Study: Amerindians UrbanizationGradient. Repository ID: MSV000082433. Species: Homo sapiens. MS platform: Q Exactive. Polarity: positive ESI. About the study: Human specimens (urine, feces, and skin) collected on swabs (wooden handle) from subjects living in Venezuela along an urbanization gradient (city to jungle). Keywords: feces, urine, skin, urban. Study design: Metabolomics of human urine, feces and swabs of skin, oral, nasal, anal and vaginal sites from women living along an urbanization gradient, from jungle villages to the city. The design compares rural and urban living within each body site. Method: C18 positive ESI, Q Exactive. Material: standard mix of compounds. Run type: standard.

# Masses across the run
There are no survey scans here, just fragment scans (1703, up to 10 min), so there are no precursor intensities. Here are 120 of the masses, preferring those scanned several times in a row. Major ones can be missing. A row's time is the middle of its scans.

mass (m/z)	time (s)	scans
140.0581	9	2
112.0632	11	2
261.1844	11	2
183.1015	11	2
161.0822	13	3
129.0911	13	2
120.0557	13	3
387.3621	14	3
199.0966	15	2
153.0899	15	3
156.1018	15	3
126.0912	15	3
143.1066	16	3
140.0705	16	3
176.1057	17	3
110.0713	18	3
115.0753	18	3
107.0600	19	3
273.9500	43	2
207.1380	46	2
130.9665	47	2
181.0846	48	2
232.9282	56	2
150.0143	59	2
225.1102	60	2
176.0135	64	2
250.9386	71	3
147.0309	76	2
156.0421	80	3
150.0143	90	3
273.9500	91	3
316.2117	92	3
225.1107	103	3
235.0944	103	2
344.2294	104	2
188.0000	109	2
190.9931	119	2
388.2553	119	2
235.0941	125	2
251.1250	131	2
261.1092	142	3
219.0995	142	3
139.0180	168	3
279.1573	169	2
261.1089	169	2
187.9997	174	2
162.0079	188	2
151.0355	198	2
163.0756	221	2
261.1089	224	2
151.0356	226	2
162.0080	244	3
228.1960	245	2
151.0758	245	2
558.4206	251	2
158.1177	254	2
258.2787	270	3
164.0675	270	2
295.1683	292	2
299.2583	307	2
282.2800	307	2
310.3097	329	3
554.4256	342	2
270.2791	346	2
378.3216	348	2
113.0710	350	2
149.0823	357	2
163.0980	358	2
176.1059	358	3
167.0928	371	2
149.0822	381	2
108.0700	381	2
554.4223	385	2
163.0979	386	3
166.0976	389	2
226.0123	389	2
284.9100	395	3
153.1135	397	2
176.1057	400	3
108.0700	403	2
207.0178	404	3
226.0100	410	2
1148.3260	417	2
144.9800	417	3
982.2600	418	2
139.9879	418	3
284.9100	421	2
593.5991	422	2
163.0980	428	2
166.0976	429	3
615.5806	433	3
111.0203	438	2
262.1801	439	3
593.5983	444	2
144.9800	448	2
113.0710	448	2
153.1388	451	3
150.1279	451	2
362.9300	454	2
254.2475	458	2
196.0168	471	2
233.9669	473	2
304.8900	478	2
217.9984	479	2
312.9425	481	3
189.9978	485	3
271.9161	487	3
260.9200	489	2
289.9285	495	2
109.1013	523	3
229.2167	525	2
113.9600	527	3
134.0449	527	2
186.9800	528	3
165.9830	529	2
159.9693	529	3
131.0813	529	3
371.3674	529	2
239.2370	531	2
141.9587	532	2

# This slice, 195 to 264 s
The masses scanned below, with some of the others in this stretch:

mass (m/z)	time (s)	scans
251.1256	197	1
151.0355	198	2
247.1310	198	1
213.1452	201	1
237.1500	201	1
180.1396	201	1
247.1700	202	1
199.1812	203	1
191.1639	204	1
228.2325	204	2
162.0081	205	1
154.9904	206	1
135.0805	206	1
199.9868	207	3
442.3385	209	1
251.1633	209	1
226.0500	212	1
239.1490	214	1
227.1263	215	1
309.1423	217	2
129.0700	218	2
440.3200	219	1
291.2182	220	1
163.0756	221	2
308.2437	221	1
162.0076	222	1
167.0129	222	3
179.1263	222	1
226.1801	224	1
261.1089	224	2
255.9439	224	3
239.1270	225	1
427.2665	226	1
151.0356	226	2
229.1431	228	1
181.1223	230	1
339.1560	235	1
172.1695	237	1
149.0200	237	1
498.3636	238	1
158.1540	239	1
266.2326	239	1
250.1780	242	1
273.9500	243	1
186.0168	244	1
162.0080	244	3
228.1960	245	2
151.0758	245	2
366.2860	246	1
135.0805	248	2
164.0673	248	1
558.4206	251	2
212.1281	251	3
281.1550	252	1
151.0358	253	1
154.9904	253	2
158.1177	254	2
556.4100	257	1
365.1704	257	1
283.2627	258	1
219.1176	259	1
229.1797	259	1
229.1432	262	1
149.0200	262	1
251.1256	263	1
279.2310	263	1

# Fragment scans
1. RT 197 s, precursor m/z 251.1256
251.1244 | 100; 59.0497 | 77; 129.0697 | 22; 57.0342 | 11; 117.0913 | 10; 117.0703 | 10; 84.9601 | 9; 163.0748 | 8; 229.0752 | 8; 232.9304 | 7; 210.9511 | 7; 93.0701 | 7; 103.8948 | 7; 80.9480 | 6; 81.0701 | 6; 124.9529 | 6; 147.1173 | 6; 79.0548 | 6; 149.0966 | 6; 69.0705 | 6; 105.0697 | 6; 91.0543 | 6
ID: Composition C12H20NaO4+; not identified further. Another ion of the same compound would help confirm this. (p = 0.93)

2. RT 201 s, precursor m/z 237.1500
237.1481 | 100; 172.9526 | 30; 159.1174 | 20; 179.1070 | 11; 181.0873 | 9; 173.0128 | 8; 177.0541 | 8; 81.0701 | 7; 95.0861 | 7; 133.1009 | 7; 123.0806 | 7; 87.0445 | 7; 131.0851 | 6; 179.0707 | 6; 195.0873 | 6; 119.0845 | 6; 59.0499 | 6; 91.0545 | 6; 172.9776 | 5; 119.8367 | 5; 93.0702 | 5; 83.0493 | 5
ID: Precursor loses C4H8 to 181.0873. Low-mass fragments fit 159.1174 C12H15+, 133.1009 C10H13+, 123.0806 C8H11O+, 95.0861 C7H11+, 81.0701 C6H9+. Formula: undetermined. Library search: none.

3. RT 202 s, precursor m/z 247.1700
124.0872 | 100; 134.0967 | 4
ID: Composition C16H23O2+; not identified further. This scan alone may not settle the call.

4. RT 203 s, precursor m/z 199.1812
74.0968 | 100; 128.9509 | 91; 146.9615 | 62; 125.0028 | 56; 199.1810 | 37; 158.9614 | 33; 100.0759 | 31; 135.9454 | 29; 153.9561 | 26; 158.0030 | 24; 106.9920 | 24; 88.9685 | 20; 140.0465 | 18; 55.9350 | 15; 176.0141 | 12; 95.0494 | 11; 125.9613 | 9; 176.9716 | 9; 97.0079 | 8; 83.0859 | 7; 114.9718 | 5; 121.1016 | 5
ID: Ion formula probably C11H23N2O+. Another ion of the same compound would help confirm this. Some main peaks are unassigned, so the spectrum may be mixed.

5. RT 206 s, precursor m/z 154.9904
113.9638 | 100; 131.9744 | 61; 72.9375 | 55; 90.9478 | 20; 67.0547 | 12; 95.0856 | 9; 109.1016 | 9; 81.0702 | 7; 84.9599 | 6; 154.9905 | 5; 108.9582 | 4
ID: Reads as inorganic or metal-containing ion. (p = 0.80)

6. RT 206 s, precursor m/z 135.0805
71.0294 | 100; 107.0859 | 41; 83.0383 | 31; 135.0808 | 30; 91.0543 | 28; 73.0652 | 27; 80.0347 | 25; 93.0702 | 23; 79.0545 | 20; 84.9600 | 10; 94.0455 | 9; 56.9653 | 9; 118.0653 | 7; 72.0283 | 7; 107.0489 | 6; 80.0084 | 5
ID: Precursor loses CO to 107.0859, C2H2O to 93.0702. Composition C9H11O+; not identified further.

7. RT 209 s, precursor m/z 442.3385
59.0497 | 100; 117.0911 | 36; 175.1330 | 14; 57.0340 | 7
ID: [M+NH4]+ of C21H44O8, probably PPG (7), CC(O)COC(C)COC(C)COC(C)COC(C)COC(C)COC(C)CO. (p = 0.86).
Possible structures for C21H44O8 [M+NH4]+ (probability):
- PPG (7), CC(O)COC(C)COC(C)COC(C)COC(C)COC(C)COC(C)CO, p=0.86
- CC(O)COCC(C)OCC(C)OCC(C)OCC(C)OCC(C)OCC(C)O, p=0.03
- not listed, p=0.11

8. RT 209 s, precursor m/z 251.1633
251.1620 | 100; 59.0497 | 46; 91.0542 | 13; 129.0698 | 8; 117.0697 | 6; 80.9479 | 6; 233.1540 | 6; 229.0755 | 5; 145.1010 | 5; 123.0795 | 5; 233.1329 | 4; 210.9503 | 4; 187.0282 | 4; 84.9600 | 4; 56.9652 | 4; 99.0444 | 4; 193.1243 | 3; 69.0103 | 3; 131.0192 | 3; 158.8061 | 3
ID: Precursor loses H2O to 233.1540. Low-mass fragments fit 145.1010 C11H13+, 117.0697 C9H9+, 99.0444 C5H7O2+, 91.0542 C7H7+, 59.0497 C3H7O+. Formula: undetermined. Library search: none.

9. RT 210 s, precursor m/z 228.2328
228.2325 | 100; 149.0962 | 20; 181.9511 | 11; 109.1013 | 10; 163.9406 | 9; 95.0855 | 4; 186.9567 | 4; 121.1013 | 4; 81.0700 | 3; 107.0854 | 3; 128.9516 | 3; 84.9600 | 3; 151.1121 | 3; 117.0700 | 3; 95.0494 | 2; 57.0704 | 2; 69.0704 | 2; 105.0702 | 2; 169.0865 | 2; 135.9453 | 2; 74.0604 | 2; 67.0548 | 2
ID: Ion formula probably C14H30NO+. This scan alone may not settle the call.

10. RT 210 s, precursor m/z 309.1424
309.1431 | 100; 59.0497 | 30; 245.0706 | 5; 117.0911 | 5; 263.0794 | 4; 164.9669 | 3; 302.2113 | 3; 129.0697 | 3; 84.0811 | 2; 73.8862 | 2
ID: Low-mass fragments fit 129.0697 C10H9+, 117.0911 C6H13O2+, 84.0811 C5H10N+, 59.0497 C3H7O+. Formula: undetermined. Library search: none.

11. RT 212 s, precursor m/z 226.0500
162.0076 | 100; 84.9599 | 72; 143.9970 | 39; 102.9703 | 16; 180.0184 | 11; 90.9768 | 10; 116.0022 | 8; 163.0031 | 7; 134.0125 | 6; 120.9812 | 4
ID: Probably not a sample metabolite as such: calcium adduct ion, CaC7H12N3O3+. (p = 0.79)

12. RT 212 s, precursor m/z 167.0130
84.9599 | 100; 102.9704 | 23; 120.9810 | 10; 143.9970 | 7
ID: Reads as inorganic or metal-containing ion. (p = 0.80)

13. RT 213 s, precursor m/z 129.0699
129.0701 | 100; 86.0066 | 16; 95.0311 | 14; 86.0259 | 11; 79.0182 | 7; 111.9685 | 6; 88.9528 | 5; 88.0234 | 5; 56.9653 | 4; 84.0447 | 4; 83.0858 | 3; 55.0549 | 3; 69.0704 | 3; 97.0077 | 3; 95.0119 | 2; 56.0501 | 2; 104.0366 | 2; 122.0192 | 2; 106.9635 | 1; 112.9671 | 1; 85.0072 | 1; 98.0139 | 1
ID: Ion formula probably C10H9+.

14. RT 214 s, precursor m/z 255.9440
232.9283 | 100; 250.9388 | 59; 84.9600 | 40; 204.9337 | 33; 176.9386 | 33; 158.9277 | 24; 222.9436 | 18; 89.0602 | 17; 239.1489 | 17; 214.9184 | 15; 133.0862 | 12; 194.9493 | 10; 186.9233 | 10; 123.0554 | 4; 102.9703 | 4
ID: Reads as inorganic or metal-containing ion. (p = 0.80)

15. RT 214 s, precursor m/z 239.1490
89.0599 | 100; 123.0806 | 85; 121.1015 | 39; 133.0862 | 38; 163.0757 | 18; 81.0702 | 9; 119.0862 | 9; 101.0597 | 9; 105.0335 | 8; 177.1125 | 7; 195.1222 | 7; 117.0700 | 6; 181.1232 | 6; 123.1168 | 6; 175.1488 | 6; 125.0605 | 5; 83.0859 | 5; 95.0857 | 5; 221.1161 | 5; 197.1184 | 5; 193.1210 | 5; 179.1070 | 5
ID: Tentatively pentaethylene glycol, OCCOCCOCCOCCOCCO (C10H22O6, [M+H]+). (p = 0.56).
Possible structures for C10H22O6 [M+H]+ (probability):
- pentaethylene glycol, OCCOCCOCCOCCOCCO, p=0.56
- not listed, p=0.44

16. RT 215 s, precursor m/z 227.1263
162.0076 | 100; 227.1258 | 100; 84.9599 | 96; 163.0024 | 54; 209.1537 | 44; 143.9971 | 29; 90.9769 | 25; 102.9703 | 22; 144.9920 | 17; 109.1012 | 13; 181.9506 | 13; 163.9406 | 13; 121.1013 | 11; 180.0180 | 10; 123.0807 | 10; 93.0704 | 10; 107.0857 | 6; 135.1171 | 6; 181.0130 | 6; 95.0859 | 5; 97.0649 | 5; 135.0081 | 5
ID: Ion formula probably C10H20NaO4+. The call may need more than this one scan. Some main peaks are unassigned, so the spectrum may be mixed.

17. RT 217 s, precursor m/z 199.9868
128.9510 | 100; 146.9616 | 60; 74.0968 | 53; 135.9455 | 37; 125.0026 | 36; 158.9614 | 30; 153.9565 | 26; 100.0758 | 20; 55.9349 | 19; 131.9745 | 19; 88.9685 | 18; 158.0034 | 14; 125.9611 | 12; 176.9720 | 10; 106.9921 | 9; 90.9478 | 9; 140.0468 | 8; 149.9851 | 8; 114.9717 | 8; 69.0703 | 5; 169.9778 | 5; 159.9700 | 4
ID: Reads as inorganic or metal-containing ion. (p = 0.80)

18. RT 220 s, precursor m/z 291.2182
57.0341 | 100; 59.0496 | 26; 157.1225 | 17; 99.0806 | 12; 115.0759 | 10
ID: Tentatively C=CCOCC(C)OCC(C)OCC(C)OCC(C)O or a related isomer (C15H30O5, [M+H]+). (p = 0.51).
Possible structures for C15H30O5 [M+H]+ (probability):
- C=CCOCC(C)OCC(C)OCC(C)OCC(C)O, p=0.40
- 2-[2-[2-(2-prop-2-enoxypropoxy)propoxy]propoxy]propan-1-ol, C=CCOC(C)COC(C)COC(C)COC(C)CO, p=0.18
- not listed, p=0.42

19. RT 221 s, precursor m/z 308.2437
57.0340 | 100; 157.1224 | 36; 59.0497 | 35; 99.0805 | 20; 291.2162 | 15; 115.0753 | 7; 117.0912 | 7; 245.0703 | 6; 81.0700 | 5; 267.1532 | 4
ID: Appears at about the same time as scan 18, and the two masses fit one molecule, C15H30O5, as [M+H]+ there and [M+NH4]+ here. The ion is then C15H34NO5+.
Possible structures for C15H30O5 [M+NH4]+ (probability):
- C=CCOCC(C)OCC(C)OCC(C)OCC(C)O, p=0.44
- 2-[2-[2-(2-prop-2-enoxypropoxy)propoxy]propoxy]propan-1-ol, C=CCOC(C)COC(C)COC(C)COC(C)CO, p=0.09
- CC1COC(C)COC(C)COC(C)COC(C)CO1 (in silico), p=0.03
- not listed, p=0.44

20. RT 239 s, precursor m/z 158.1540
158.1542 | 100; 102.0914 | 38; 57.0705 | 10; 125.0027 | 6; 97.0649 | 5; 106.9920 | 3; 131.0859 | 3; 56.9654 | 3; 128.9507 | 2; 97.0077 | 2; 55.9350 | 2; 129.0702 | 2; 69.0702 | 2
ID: C9H20NO+; most likely C9H19NO as [M+H]+. No structure assigned. (p = 0.98)

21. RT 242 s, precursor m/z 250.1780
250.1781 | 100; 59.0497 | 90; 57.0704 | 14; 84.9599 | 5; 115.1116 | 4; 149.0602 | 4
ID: Composition C13H25NNaO2+; not identified further. Another ion of the same compound would help confirm this. (p = 0.97)

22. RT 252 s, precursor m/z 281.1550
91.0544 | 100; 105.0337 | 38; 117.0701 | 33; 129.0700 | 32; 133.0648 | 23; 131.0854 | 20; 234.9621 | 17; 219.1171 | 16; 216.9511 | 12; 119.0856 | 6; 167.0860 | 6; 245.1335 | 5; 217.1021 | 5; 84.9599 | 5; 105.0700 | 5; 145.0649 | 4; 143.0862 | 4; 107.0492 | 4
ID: C19H21O2+; most likely C19H20O2 as [M+H]+. No structure assigned. (p = 0.81)

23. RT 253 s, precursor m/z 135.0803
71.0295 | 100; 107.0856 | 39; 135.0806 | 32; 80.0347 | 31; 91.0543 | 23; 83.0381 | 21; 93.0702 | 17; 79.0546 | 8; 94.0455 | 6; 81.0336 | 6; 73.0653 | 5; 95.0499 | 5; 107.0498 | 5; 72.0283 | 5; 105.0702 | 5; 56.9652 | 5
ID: Precursor loses CO to 107.0856, C2H2O to 93.0702. Composition C9H11O+; not identified further.

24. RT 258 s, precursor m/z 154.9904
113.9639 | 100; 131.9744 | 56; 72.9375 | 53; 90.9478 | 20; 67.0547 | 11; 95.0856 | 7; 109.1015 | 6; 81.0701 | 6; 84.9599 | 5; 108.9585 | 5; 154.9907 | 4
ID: Reads as inorganic or metal-containing ion. (p = 0.80)

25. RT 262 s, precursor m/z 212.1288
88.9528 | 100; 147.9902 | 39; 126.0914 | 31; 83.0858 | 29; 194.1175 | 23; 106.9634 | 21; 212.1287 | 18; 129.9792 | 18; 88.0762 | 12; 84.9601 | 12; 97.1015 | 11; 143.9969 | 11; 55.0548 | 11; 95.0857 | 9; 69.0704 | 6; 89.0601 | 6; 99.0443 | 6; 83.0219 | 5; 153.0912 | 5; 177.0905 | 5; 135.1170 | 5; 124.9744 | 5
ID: Precursor loses H2O to 194.1175, C5H7NO3 to 83.0858. Ion formula probably C11H18NO3+. Some main peaks are unassigned, so the spectrum may be mixed.

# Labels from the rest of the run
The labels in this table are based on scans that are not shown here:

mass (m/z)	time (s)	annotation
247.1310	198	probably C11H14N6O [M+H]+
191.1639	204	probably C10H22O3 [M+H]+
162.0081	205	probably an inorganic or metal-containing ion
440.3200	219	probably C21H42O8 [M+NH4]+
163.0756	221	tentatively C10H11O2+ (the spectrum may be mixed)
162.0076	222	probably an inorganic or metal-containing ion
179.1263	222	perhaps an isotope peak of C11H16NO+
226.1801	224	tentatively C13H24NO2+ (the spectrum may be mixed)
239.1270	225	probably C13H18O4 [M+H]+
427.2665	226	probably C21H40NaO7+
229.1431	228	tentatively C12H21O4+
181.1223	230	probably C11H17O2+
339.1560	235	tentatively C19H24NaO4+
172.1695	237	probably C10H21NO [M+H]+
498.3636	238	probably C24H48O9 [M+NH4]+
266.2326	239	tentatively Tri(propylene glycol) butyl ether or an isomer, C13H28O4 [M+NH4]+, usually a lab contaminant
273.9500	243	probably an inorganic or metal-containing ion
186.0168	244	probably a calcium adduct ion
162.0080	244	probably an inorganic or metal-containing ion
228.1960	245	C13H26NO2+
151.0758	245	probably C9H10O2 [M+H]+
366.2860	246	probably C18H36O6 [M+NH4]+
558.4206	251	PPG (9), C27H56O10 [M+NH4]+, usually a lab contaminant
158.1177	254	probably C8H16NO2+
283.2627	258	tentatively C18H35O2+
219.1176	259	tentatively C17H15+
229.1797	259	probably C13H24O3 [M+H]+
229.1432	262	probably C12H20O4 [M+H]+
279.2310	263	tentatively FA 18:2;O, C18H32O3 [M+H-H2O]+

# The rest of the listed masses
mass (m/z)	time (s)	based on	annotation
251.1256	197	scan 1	probably C12H20NaO4+
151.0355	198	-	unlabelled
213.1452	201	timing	probably [M+Na]+ of the molecule that gives 191.1639 (C10H22O3)
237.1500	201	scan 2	unlabelled
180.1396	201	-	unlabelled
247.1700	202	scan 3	probably C16H23O2+
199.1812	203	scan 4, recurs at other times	tentatively C11H23N2O+ (the spectrum may be mixed) (perhaps background, or a peak's tail)
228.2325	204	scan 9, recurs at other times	tentatively C14H30NO+ (perhaps background, or a peak's tail)
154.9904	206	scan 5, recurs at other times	probably an inorganic or metal-containing ion (perhaps background, or a peak's tail)
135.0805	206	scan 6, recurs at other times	probably C9H11O+ (perhaps background, or a peak's tail)
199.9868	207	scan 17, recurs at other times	probably an inorganic or metal-containing ion (perhaps background, or a peak's tail)
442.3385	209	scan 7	likely PPG (7), C21H44O8 [M+NH4]+, usually a lab contaminant
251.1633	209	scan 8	unlabelled
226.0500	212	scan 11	probably a calcium adduct ion
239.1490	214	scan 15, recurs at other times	tentatively pentaethylene glycol, C10H22O6 [M+H]+, usually a lab contaminant (perhaps background, or a peak's tail)
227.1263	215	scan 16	tentatively C10H20NaO4+ (the spectrum may be mixed)
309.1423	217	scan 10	unlabelled
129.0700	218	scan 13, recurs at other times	tentatively C10H9+ (perhaps background, or a peak's tail)
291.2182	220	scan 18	tentatively C=CCOCC(C)OCC(C)OCC(C)OCC(C)O or an isomer, C15H30O5 [M+H]+, usually a lab contaminant
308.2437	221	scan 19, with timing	probably [M+NH4]+ of the molecule that gives 291.2182 (tentatively C=CCOCC(C)OCC(C)OCC(C)OCC(C)O or an isomer), usually a lab contaminant
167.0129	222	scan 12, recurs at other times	probably an inorganic or metal-containing ion (perhaps background, or a peak's tail)
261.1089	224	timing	probably [M+Na]+ of the molecule that gives 239.1270 (C13H18O4)
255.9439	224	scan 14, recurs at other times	probably an inorganic or metal-containing ion (perhaps background, or a peak's tail)
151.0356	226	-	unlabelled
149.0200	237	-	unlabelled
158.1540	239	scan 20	probably C9H19NO [M+H]+
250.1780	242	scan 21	probably C13H25NNaO2+
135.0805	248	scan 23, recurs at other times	probably C9H11O+ (perhaps background, or a peak's tail)
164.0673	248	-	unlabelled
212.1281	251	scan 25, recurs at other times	tentatively C11H18NO3+ (the spectrum may be mixed) (perhaps background, or a peak's tail)
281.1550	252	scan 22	probably C19H20O2 [M+H]+
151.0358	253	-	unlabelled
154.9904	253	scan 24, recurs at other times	probably an inorganic or metal-containing ion (perhaps background, or a peak's tail)
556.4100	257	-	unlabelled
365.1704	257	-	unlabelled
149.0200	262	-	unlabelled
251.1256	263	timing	probably [M+Na]+ of the molecule that gives 229.1432 (C12H20O4)

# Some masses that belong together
- At 204 s, 2 masses probably come from one molecule, C10H22O3: 191.1639 [M+H]+ and 213.1452 [M+Na]+.
- At 220 s, 2 masses probably come from one molecule, tentatively C=CCOCC(C)OCC(C)OCC(C)OCC(C)O or an isomer (C15H30O5), usually a lab contaminant: 291.2182 [M+H]+ and 308.2437 [M+NH4]+.
- At 225 s, 2 masses probably come from one molecule, C13H18O4: 239.1270 [M+H]+ and 261.1089 [M+Na]+.
- At 262 s, 2 masses probably come from one molecule, C12H20O4: 229.1432 [M+H]+ and 251.1256 [M+Na]+.